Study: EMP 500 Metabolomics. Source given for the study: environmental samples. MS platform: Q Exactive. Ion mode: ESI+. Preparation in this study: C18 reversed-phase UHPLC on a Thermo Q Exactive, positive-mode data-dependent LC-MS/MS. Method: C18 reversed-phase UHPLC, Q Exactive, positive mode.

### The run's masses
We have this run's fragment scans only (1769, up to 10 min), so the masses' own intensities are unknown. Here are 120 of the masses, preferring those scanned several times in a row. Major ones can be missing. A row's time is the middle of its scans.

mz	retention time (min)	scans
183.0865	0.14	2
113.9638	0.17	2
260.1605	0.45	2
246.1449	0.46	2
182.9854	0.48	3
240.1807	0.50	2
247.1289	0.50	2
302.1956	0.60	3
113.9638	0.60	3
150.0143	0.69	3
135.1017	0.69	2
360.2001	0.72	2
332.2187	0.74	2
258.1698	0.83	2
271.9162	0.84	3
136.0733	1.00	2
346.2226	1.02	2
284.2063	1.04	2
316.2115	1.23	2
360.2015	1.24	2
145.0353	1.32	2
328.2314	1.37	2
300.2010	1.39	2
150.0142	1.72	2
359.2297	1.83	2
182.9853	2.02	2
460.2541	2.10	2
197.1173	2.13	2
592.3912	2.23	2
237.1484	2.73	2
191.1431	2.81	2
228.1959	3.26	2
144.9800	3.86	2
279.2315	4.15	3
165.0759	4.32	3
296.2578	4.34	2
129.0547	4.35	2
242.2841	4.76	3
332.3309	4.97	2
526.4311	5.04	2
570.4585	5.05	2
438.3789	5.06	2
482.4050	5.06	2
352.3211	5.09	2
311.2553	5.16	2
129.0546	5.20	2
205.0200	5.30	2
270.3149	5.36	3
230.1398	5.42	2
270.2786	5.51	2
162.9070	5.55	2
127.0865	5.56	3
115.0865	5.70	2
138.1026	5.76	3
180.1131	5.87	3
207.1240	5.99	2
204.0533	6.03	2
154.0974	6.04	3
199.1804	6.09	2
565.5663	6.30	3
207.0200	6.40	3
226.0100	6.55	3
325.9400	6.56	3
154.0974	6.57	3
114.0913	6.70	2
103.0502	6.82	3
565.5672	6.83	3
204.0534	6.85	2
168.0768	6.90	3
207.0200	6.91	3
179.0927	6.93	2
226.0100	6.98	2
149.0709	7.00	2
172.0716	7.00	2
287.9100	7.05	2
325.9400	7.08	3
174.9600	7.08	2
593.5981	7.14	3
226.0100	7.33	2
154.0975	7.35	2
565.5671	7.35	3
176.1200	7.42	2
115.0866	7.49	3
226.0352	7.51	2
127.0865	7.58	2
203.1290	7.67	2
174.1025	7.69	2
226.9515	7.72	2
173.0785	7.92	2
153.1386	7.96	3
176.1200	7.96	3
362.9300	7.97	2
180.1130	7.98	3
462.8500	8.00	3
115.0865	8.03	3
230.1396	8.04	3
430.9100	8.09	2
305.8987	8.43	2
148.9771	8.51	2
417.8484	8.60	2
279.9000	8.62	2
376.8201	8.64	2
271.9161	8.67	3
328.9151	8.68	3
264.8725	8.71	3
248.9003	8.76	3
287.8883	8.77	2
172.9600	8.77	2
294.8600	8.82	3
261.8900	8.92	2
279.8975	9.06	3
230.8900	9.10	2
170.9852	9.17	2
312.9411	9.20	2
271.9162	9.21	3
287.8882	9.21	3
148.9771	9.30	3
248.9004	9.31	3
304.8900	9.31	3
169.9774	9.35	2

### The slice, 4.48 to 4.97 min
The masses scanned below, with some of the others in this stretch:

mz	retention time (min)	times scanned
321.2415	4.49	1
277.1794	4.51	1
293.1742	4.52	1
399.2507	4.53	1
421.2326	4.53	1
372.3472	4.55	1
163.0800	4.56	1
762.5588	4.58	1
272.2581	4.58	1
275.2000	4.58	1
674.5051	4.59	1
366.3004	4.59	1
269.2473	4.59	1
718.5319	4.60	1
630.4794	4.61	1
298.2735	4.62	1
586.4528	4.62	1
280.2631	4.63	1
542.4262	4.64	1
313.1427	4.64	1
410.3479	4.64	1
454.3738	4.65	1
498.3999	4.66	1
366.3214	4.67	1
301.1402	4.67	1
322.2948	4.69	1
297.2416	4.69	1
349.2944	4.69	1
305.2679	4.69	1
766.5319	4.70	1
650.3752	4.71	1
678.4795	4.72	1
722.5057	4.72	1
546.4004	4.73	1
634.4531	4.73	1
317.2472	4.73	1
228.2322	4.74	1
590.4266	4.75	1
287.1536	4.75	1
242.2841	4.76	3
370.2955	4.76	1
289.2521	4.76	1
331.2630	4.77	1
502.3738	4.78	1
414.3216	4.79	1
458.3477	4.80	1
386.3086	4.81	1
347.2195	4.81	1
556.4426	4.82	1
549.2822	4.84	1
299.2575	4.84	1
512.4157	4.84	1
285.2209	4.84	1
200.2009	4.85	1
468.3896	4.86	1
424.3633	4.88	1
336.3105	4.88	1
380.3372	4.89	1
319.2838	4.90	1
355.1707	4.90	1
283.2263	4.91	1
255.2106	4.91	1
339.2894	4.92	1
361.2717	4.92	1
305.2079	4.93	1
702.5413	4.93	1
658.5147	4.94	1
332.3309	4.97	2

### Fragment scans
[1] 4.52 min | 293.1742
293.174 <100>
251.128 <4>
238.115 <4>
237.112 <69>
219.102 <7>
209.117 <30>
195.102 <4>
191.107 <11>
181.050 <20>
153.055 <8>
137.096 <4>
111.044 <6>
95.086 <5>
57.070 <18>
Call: Ion formula C17H25O4+; adduct and structure open. (p = 0.99).
Annotated peaks:
  293.174: C17H25O4+ precursor
  251.128: C14H19O4+
  237.112: C13H17O4+
  219.102: C13H15O3+
  209.117: C12H17O3+
  195.102: C11H15O3+
  191.107: C12H15O2+
  181.050: C9H9O4+
  153.055: C8H9O3+
  137.096: C9H13O+
  111.044: C6H7O2+
  95.086: C7H11+
  57.070: C4H9+

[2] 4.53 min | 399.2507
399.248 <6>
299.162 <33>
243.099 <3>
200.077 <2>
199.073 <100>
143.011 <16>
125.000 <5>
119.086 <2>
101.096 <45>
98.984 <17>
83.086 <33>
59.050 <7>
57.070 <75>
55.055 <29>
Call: C18H39O7P, seen as [M+H]+; assigned to Tri(butoxyethyl)phosphate, CCCCOCCOP(=O)(OCCOCCCC)OCCOCCCC. (p = 0.97). Class: Organic phosphoric acids and derivatives.
Annotated peaks:
  399.248: C18H40O7P+ precursor
  299.162: C12H28O6P+ from *OP(=O)(OCCOCCCC)OCCOCCCC
  199.073: C6H16O5P+
  143.011: C2H8O5P+
  125.000: C2H6O4P+
  101.096: C6H13O+ from *CCOCCCC
  98.984: H4O4P+
  83.086: C6H11+
  59.050: C3H7O+
  57.070: C4H9+ from *CCCC
  55.055: C4H7+
Candidates for C18H39O7P [M+H]+, with the chance of each:
  97% Tri(butoxyethyl)phosphate, CCCCOCCOP(=O)(OCCOCCCC)OCCOCCCC
  3% other

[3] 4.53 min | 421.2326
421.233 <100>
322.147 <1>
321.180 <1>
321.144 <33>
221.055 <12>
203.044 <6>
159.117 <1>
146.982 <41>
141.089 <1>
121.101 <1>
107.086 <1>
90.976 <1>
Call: Comes out with scan 2, and the two masses fit one molecule, C18H39O7P, as [M+H]+ there and [M+Na]+ here. So this ion is probably C18H39NaO7P+.
Annotated peaks:
  421.233: C18H39NaO7P+ precursor
  321.144: C12H27NaO6P+
  221.055: C6H15NaO5P+
  203.044: C6H13NaO4P+
  146.982: C2H5NaO4P+
Candidates for C18H39O7P [M+Na]+, with the chance of each:
  17% Tri(butoxyethyl)phosphate, CCCCOCCOP(=O)(OCCOCCCC)OCCOCCCC
  83% other

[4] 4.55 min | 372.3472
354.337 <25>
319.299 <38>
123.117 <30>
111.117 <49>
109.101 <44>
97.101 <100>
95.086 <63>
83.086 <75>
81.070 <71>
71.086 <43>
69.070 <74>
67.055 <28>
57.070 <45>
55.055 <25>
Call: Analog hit: FA 22:1 amide | [M+H]+ | delta +34.0055 | +H2O2. Likely C22H45NO3, observed as [M+H]+. Treat the relationship as a lead only.
Annotated peaks:
  123.117: C9H15+
  111.117: C8H15+
  109.101: C8H13+
  97.101: C7H13+
  95.086: C7H11+
  83.086: C6H11+
  81.070: C6H9+
  71.086: C5H11+
  69.070: C5H9+
  67.055: C5H7+
  57.070: C4H9+
  55.055: C4H7+

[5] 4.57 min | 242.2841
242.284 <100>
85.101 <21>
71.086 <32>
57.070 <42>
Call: Ion formula C16H36N+; adduct and structure open. (p = 1.00).
Annotated peaks:
  242.284: C16H36N+ precursor
  85.101: C6H13+
  71.086: C5H11+
  57.070: C4H9+

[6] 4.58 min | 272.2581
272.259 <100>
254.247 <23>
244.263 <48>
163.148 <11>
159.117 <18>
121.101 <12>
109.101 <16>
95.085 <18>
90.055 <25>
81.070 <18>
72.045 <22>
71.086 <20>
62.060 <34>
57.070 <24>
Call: N-acylethanolamine; NAE 14:0; C16H33NO2; [M+H]+.
Annotated peaks:
  272.259: C16H34NO2+ precursor
  254.247: C16H32NO+
  244.263: C15H34NO+
  121.101: C9H13+
  109.101: C8H13+
  95.085: C7H11+
  90.055: C3H8NO2+
  81.070: C6H9+
  72.045: C3H6NO+
  71.086: C5H11+
  62.060: C2H8NO+
  57.070: C4H9+

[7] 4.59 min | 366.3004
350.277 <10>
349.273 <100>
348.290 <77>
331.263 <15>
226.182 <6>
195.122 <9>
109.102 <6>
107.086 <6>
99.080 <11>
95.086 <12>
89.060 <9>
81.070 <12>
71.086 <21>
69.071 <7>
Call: Ion formula C22H40NO3+; adduct and structure open. (p = 0.99).
Annotated peaks:
  349.273: C22H37O3+
  348.290: C22H38NO2+
  331.263: C22H35O2+
  109.102: C8H13+
  107.086: C8H11+
  99.080: C6H11O+
  95.086: C7H11+
  81.070: C6H9+
  71.086: C5H11+
  69.071: C5H9+

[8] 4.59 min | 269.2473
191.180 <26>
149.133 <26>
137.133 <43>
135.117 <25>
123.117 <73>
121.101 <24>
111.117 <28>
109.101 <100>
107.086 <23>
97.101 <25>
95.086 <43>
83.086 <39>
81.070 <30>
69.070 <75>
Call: Likely formula C17H32O2 ([M+H]+, ion C17H33O2+). (p = 0.86).
Annotated peaks:
  191.180: C14H23+
  137.133: C10H17+
  135.117: C10H15+
  123.117: C9H15+
  121.101: C9H13+
  111.117: C8H15+
  109.101: C8H13+
  107.086: C8H11+
  97.101: C7H13+
  95.086: C7H11+
  83.086: C6H11+
  81.070: C6H9+
  69.070: C5H9+
Candidates for C17H32O2 [M+H]+, with the chance of each:
  16% CC(O)CC1C(C)(O)CCC2C(C)(C)CCCC21C
  84% other

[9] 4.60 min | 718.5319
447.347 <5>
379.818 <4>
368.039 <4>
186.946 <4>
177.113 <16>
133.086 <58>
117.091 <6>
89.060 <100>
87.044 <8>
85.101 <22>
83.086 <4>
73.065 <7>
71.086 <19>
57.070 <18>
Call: Likely formula C35H72O13 ([M+NH4]+, ion C35H76NO13+). (p = 0.98).
Annotated peaks:
  177.113: C8H17O4+
  133.086: C6H13O3+
  117.091: C6H13O2+
  89.060: C4H9O2+
  87.044: C4H7O2+
  85.101: C6H13+
  83.086: C6H11+
  73.065: C4H9O+
  71.086: C5H11+
  57.070: C4H9+
Candidates for C35H72O13 [M+NH4]+, with the chance of each:
  48% CCCCCCCCCCCOCCOCCOCCOCCOCCOCCOCCOCCOCCOCCOCCOCCO
  52% other

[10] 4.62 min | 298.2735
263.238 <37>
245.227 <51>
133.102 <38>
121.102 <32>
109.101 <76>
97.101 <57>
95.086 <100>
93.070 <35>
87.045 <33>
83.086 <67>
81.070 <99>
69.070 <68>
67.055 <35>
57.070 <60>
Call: Ion formula C18H36NO2+; adduct and structure open. (p = 1.00).
Annotated peaks:
  263.238: C18H31O+
  245.227: C18H29+
  133.102: C10H13+
  121.102: C9H13+
  109.101: C8H13+
  97.101: C7H13+
  95.086: C7H11+
  93.070: C7H9+
  87.045: C4H7O2+
  83.086: C6H11+
  81.070: C6H9+
  69.070: C5H9+
  67.055: C5H7+
  57.070: C4H9+

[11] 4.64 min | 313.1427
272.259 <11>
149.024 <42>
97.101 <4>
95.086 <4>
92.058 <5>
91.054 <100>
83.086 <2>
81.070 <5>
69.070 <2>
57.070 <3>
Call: Benzyl butyl phthalate, CCCCOC(=O)c1ccccc1C(=O)OCc1ccccc1 or a close isomer (C19H20O4, [M+H]+). (p = 0.92).
Annotated peaks:
  149.024: C8H5O3+
  95.086: C7H11+
  91.054: C7H7+
  81.070: C6H9+

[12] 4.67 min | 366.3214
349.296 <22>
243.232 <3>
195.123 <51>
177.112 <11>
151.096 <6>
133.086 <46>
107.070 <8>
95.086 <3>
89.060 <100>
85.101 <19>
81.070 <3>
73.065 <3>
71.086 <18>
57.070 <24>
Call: Likely formula C19H40O5 ([M+NH4]+, ion C19H44NO5+). (p = 1.00). Class: Organooxygen compounds.
Annotated peaks:
  349.296: C19H41O5+
  195.123: C8H19O5+
  151.096: C6H15O4+
  107.070: C4H11O3+
  85.101: C6H13+
  71.086: C5H11+
  57.070: C4H9+
Candidates for C19H40O5 [M+NH4]+, with the chance of each:
  50% 2-[2-[2-(2-undecoxyethoxy)ethoxy]ethoxy]ethanol, CCCCCCCCCCCOCCOCCOCCOCCO
  4% 2-[2-[2-[2-(9-methyldecoxy)ethoxy]ethoxy]ethoxy]ethanol, CC(C)CCCCCCCCOCCOCCOCCOCCO
  46% other

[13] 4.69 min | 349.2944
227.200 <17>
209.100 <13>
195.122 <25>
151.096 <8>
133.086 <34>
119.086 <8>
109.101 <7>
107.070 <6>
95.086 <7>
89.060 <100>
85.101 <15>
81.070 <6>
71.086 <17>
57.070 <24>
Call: Comes out with scan 12, and together they fit one molecule, C19H40O5, as [M+NH4]+ there and [M+H]+ here. [M+H]+ of C19H40O5; a weak lead is 2-[2-[2-(2-undecoxyethoxy)ethoxy]ethoxy]ethanol, CCCCCCCCCCCOCCOCCOCCOCCO or something close to it. (p = 0.52).
Annotated peaks:
  195.122: C8H19O5+
  151.096: C6H15O4+
  119.086: C9H11+
  109.101: C8H13+
  107.070: C4H11O3+
  95.086: C7H11+
  85.101: C6H13+
  81.070: C6H9+
  71.086: C5H11+
  57.070: C4H9+

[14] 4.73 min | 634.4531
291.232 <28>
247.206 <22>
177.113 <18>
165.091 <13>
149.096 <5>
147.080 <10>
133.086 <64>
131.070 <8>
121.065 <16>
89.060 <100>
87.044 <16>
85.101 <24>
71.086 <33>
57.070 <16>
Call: Neutral formula C33H60O10 ([M+NH4]+); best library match Nonoxynol-9, SMILES c1cc(OCCOCCOCCOCCOCCOCCOCCOCCOCCO)ccc1CCCCCCCCC.
Annotated peaks:
  291.232: C19H31O2+ from *CCOCCOc1ccc(CCCCCCCCC)cc1
  247.206: C17H27O+ from *CCOc1ccc(CCCCCCCCC)cc1
  177.113: C8H17O4+ from *CCOCCOCCOCCO
  165.091: C10H13O2+
  149.096: C10H13O+
  147.080: C10H11O+
  133.086: C6H13O3+ from *CCOCCOCCO
  131.070: C6H11O3+
  121.065: C8H9O+
  89.060: C4H9O2+ from *CCOCCO
  87.044: C4H7O2+
  85.101: C6H13+ from *CCCCCC
  71.086: C5H11+ from *CCCCC
  57.070: C4H9+ from *CCCC

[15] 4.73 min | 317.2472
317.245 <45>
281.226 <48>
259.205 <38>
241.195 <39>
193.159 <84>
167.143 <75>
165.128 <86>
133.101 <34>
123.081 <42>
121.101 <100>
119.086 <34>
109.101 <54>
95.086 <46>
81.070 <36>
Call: Ion formula C21H33O2+; adduct and structure open. (p = 1.00).
Annotated peaks:
  317.245: C21H33O2+ precursor
  281.226: C21H29+
  259.205: C18H27O+
  241.195: C18H25+
  193.159: C13H21O+
  167.143: C11H19O+
  165.128: C11H17O+
  133.101: C10H13+
  123.081: C8H11O+
  121.101: C9H13+
  119.086: C9H11+
  109.101: C8H13+
  95.086: C7H11+
  81.070: C6H9+

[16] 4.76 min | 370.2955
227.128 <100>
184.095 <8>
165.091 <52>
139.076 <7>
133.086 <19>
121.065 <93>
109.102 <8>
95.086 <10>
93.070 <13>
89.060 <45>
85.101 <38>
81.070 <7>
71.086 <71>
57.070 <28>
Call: Likely formula C21H36O4 ([M+NH4]+, ion C21H40NO4+). (p = 0.96).
Annotated peaks:
  227.128: C12H19O4+
  165.091: C10H13O2+
  139.076: C8H11O2+
  121.065: C8H9O+
  109.102: C8H13+
  95.086: C7H11+
  93.070: C7H9+
  85.101: C6H13+
  81.070: C6H9+
  71.086: C5H11+
  57.070: C4H9+

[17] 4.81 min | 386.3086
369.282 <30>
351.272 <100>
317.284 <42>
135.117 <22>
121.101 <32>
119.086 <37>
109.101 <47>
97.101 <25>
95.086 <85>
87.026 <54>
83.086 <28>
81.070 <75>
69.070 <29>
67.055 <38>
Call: Formula C22H43NO2S ([M+H]+), rings plus double bonds: 2. No structure assigned.
Annotated peaks:
  369.282: C22H41O2S+
  351.272: C22H39OS+
  317.284: C22H37O+
  135.117: C10H15+
  121.101: C9H13+
  119.086: C9H11+
  109.101: C8H13+
  97.101: C7H13+
  95.086: C7H11+
  87.026: C4H7S+
  83.086: C6H11+
  81.070: C6H9+
  69.070: C5H9+
  67.055: C5H7+

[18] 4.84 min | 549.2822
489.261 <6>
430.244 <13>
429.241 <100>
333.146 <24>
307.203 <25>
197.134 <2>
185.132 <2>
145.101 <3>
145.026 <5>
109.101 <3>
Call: Likely formula C31H42O7 ([M+Na]+, ion C31H42NaO7+). (p = 0.99).
Annotated peaks:
  489.261: C29H38NaO5+
  333.146: C20H22NaO3+
  307.203: C20H28NaO+
  145.026: C7H6NaO2+

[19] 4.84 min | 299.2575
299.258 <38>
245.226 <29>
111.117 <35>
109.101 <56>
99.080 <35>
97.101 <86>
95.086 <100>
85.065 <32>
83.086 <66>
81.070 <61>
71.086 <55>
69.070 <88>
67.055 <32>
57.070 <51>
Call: Ion formula C18H35O3+; adduct and structure open. (p = 1.00).
Annotated peaks:
  299.258: C18H35O3+ precursor
  245.226: C18H29+
  111.117: C8H15+
  109.101: C8H13+
  99.080: C6H11O+
  97.101: C7H13+
  95.086: C7H11+
  85.065: C5H9O+
  83.086: C6H11+
  81.070: C6H9+
  71.086: C5H11+
  69.070: C5H9+
  67.055: C5H7+
  57.070: C4H9+

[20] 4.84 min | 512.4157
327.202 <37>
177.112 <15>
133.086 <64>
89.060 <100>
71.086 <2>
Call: Likely formula C26H54O8 ([M+NH4]+, ion C26H58NO8+). (p = 0.96).
Annotated peaks:
  327.202: C14H31O8+
  177.112: C8H17O4+
  133.086: C6H13O3+
  89.060: C4H9O2+

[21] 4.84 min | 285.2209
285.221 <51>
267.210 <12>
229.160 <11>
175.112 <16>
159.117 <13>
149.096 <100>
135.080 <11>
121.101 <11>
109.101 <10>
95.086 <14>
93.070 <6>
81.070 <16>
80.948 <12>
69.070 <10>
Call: Ion formula C20H29O+; adduct and structure open. (p = 1.00).
Annotated peaks:
  285.221: C20H29O+ precursor
  267.210: C20H27+
  175.112: C12H15O+
  159.117: C12H15+
  149.096: C10H13O+
  135.080: C9H11O+
  121.101: C9H13+
  109.101: C8H13+
  95.086: C7H11+
  93.070: C7H9+
  81.070: C6H9+
  69.070: C5H9+

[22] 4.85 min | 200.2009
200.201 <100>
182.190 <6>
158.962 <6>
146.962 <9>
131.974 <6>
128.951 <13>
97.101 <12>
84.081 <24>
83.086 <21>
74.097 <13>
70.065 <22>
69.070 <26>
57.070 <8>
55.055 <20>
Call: Likely formula C12H25NO ([M+H]+, ion C12H26NO+). (p = 0.91).
Annotated peaks:
  200.201: C12H26NO+ precursor
  182.190: C12H24N+
  97.101: C7H13+
  84.081: C5H10N+
  83.086: C6H11+
  74.097: C4H12N+
  70.065: C4H8N+
  69.070: C5H9+
  57.070: C4H9+
  55.055: C4H7+

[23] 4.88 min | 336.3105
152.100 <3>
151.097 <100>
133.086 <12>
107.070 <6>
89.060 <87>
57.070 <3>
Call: Likely Triethylene Glycol Monododecyl Ether, CCCCCCCCCCCCOCCOCCOCCO or a close isomer (C18H38O4, [M+NH4]+). (p = 0.78).
Annotated peaks:
  151.097: C6H15O4+
  107.070: C4H11O3+

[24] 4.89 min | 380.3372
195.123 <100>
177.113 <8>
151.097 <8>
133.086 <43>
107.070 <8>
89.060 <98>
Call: [M+NH4]+ of C20H42O5; a weak lead is 3,6,9,12-Tetraoxatetracosan-1-ol, CCCCCCCCCCCCOCCOCCOCCOCCO or something close to it. (p = 0.69).
Annotated peaks:
  195.123: C8H19O5+
  151.097: C6H15O4+
  107.070: C4H11O3+

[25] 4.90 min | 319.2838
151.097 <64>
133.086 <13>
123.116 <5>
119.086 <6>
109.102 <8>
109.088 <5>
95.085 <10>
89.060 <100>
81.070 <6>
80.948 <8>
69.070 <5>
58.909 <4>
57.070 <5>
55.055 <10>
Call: Comes out with scan 23, and together they fit one molecule, C18H38O4, as [M+NH4]+ there and [M+H]+ here. That would make the ion C18H39O4+.
Annotated peaks:
  151.097: C6H15O4+
  123.116: C9H15+
  119.086: C9H11+
  109.102: C8H13+
  95.085: C7H11+
  81.070: C6H9+
  69.070: C5H9+
  57.070: C4H9+
  55.055: C4H7+

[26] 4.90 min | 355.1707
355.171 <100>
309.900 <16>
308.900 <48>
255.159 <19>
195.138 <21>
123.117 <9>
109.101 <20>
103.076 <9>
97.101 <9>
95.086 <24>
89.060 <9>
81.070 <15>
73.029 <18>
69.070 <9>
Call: By mass alone: 123.117 C9H15+, 109.101 C8H13+, 103.076 C5H11O2+, 97.101 C7H13+, 95.086 C7H11+, 89.060 C4H9O2+, 81.070 C6H9+, 73.029 C3H5O2+, 69.070 C5H9+. No confident formula. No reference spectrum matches.

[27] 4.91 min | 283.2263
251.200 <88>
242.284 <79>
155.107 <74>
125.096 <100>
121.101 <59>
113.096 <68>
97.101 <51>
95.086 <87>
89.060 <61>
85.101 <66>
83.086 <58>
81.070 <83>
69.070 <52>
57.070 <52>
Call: Tentatively the lipid FA 16:2;O methyl ester (C17H30O3, [M+H]+). (p = 0.59).
Annotated peaks:
  251.200: C16H27O2+
  155.107: C9H15O2+
  125.096: C8H13O+
  121.101: C9H13+
  113.096: C7H13O+
  97.101: C7H13+
  95.086: C7H11+
  85.101: C6H13+
  83.086: C6H11+
  81.070: C6H9+
  69.070: C5H9+
  57.070: C4H9+

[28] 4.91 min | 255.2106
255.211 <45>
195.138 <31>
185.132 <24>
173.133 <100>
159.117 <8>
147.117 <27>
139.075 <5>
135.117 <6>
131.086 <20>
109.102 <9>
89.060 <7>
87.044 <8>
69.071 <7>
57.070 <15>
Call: Tentative composition C19H27+. (p = 0.69).
Annotated peaks:
  255.211: C19H27+ precursor
  185.132: C14H17+
  173.133: C13H17+
  159.117: C12H15+
  147.117: C11H15+
  135.117: C10H15+
  131.086: C10H11+
  109.102: C8H13+
  69.071: C5H9+
  57.070: C4H9+

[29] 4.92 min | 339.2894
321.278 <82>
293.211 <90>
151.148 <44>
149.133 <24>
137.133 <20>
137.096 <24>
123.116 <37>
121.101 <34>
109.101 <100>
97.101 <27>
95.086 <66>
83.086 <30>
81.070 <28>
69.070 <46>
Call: Likely formula C21H38O3 ([M+H]+, ion C21H39O3+). (p = 0.74).
Annotated peaks:
  321.278: C21H37O2+
  151.148: C11H19+
  149.133: C11H17+
  137.133: C10H17+
  137.096: C9H13O+
  123.116: C9H15+
  121.101: C9H13+
  109.101: C8H13+
  97.101: C7H13+
  95.086: C7H11+
  83.086: C6H11+
  81.070: C6H9+
  69.070: C5H9+

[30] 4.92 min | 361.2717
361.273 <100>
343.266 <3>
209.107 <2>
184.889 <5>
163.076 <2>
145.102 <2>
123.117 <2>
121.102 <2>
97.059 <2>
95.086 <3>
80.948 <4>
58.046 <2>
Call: Comes out with scan 29, and the two masses fit one molecule, C21H38O3, as [M+H]+ there and [M+Na]+ here. Without that clue: Tentative composition C23H37O3+. A better scan would help confirm this.

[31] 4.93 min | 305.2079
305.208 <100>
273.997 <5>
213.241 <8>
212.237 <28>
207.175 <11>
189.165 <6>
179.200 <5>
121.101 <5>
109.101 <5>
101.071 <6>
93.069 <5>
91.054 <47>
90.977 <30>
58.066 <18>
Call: Appears at about the same time as scan 27, and the two masses fit one molecule, C17H30O3, as [M+H]+ there and [M+Na]+ here. The ion is then C17H30NaO3+.

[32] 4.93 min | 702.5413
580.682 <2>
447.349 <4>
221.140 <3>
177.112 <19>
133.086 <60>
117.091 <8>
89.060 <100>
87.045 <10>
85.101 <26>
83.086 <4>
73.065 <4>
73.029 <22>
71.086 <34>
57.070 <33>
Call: Likely formula C35H72O12 ([M+NH4]+, ion C35H76NO12+). (p = 0.95).
Annotated peaks:
  177.112: C8H17O4+
  133.086: C6H13O3+
  117.091: C6H13O2+
  89.060: C4H9O2+
  87.045: C4H7O2+
  85.101: C6H13+
  73.029: C3H5O2+
  71.086: C5H11+
  57.070: C4H9+

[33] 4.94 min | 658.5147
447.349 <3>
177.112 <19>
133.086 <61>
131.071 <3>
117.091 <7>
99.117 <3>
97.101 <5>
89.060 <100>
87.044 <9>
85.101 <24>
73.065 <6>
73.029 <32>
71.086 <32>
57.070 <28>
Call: [M+NH4]+ of C33H68O11; a weak lead is C13-Alcohol-10-ethoxylate, CCCCCCCCCCCCCOCCOCCOCCOCCOCCOCCOCCOCCOCCOCCO or something close to it. (p = 0.51).
Annotated peaks:
  177.112: C8H17O4+
  133.086: C6H13O3+
  117.091: C6H13O2+
  97.101: C7H13+
  89.060: C4H9O2+
  87.044: C4H7O2+
  85.101: C6H13+
  73.065: C4H9O+
  73.029: C3H5O2+
  71.086: C5H11+
  57.070: C4H9+

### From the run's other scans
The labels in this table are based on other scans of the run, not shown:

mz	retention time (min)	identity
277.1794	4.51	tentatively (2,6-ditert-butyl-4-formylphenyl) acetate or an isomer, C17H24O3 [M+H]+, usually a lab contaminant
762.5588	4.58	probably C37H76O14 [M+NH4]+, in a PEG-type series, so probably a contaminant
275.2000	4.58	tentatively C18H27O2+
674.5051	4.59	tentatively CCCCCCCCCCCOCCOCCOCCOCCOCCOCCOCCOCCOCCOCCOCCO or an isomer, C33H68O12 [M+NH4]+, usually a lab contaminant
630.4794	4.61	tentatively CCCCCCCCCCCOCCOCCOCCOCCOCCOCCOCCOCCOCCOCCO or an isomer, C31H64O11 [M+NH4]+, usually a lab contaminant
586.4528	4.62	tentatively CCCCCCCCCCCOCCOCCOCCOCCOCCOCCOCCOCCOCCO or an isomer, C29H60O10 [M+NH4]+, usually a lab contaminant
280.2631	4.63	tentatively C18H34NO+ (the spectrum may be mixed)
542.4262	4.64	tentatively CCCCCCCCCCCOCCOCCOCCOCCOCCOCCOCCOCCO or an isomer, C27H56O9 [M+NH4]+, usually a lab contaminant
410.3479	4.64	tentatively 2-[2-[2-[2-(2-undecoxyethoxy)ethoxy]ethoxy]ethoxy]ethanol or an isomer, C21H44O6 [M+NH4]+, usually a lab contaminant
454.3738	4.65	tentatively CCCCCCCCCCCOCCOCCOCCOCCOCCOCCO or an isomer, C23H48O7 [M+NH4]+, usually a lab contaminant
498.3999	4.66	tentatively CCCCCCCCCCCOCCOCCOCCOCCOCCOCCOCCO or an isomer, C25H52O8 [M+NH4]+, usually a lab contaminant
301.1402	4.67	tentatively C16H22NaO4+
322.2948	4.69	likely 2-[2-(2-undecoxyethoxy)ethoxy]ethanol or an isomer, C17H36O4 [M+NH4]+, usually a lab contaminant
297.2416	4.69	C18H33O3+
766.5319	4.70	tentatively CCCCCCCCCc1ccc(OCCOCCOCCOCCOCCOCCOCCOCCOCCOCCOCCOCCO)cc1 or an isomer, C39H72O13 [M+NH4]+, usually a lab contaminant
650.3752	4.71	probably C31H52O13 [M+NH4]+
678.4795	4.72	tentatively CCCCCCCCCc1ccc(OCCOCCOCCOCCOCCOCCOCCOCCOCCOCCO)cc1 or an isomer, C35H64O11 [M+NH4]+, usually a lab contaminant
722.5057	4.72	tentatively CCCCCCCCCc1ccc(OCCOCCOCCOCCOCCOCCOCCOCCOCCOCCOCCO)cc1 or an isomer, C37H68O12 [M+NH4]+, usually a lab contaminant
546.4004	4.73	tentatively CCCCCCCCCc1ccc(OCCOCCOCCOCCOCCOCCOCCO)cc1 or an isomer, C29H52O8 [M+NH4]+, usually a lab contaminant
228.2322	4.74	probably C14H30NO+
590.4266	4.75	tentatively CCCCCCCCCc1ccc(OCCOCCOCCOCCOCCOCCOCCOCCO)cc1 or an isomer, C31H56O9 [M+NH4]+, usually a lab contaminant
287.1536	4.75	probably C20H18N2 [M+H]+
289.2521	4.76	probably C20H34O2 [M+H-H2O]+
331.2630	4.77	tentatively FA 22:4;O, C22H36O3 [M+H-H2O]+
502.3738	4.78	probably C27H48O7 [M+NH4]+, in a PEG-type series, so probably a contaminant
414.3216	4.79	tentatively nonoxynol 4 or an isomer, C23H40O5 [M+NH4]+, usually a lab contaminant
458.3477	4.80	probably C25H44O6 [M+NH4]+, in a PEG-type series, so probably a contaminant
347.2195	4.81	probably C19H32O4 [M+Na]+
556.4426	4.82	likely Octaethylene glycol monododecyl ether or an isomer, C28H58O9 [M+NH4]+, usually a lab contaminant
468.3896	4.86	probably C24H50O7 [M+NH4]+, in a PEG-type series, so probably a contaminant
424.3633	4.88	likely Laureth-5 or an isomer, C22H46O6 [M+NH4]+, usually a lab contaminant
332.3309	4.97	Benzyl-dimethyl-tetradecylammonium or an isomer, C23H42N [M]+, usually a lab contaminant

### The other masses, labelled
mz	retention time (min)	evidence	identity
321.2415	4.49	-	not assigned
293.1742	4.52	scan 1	C17H25O4+
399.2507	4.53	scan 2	Tri(butoxyethyl)phosphate, C18H39O7P [M+H]+, usually a lab contaminant
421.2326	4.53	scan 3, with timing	probably [M+Na]+ of the molecule that gives 399.2507 (Tri(butoxyethyl)phosphate), usually a lab contaminant
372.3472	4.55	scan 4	probably C22H45NO3 [M+H]+
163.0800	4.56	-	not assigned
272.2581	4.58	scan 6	NAE 14:0, C16H33NO2 [M+H]+
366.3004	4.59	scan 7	C22H40NO3+
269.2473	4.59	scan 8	probably C17H32O2 [M+H]+
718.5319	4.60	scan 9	probably C35H72O13 [M+NH4]+, in a PEG-type series, so probably a contaminant
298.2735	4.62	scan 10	C18H36NO2+
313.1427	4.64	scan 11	Benzyl butyl phthalate or an isomer, C19H20O4 [M+H]+, usually a lab contaminant
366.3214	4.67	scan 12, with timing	probably [M+NH4]+ of the molecule that gives 349.2944 (C19H40O5), usually a lab contaminant
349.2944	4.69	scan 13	tentatively 2-[2-[2-(2-undecoxyethoxy)ethoxy]ethoxy]ethanol or an isomer, C19H40O5 [M+H]+, usually a lab contaminant
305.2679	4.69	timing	probably [M+H]+ of the molecule that gives 322.2948 (likely 2-[2-(2-undecoxyethoxy)ethoxy]ethanol or an isomer), usually a lab contaminant
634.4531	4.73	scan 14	putatively Nonoxynol-9, C33H60O10 [M+NH4]+, usually a lab contaminant
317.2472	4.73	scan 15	C21H33O2+
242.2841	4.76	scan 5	C16H36N+
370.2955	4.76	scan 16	probably C21H36O4 [M+NH4]+, in a PEG-type series, so probably a contaminant
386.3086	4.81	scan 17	probably C22H43NO2S [M+H]+
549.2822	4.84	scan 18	probably C31H42O7 [M+Na]+
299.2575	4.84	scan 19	C18H35O3+
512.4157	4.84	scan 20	probably C26H54O8 [M+NH4]+, in a PEG-type series, so probably a contaminant
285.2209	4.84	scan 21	C20H29O+
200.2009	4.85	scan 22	probably C12H25NO [M+H]+
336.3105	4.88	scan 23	likely Triethylene Glycol Monododecyl Ether or an isomer, C18H38O4 [M+NH4]+, usually a lab contaminant
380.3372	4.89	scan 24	tentatively 3,6,9,12-Tetraoxatetracosan-1-ol or an isomer, C20H42O5 [M+NH4]+, usually a lab contaminant
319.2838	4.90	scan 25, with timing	probably [M+H]+ of the molecule that gives 336.3105 (likely Triethylene Glycol Monododecyl Ether or an isomer), usually a lab contaminant
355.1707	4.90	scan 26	not assigned
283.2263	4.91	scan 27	tentatively FA 16:2;O methyl ester, C17H30O3 [M+H]+
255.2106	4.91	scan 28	tentatively C19H27+
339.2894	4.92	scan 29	probably C21H38O3 [M+H]+
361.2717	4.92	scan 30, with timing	tentatively C23H37O3+, though it may just be [M+Na]+ of the molecule that gives 339.2894 (C21H38O3)
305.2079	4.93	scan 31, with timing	probably [M+Na]+ of the molecule that gives 283.2263 (tentatively FA 16:2;O methyl ester)
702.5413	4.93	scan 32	probably C35H72O12 [M+NH4]+
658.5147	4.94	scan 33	tentatively C13-Alcohol-10-ethoxylate or an isomer, C33H68O11 [M+NH4]+, usually a lab contaminant

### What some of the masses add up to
- At 4.53 min, 2 masses probably come from one molecule, Tri(butoxyethyl)phosphate (C18H39O7P), usually a lab contaminant: 399.2507 [M+H]+ and 421.2326 [M+Na]+.
- At 4.69 min, 2 masses probably come from one molecule, likely 2-[2-(2-undecoxyethoxy)ethoxy]ethanol or an isomer (C17H36O4), usually a lab contaminant: 322.2948 [M+NH4]+ and 305.2679 [M+H]+.
- At 4.69 min, 2 masses probably come from one molecule, tentatively 2-[2-[2-(2-undecoxyethoxy)ethoxy]ethoxy]ethanol or an isomer (C19H40O5), usually a lab contaminant: 349.2944 [M+H]+ and 366.3214 [M+NH4]+.
- At 4.88 min, 2 masses probably come from one molecule, likely Triethylene Glycol Monododecyl Ether or an isomer (C18H38O4), usually a lab contaminant: 336.3105 [M+NH4]+ and 319.2838 [M+H]+.
- At 4.91 min, 2 masses probably come from one molecule, tentatively FA 16:2;O methyl ester (C17H30O3): 283.2263 [M+H]+ and 305.2079 [M+Na]+.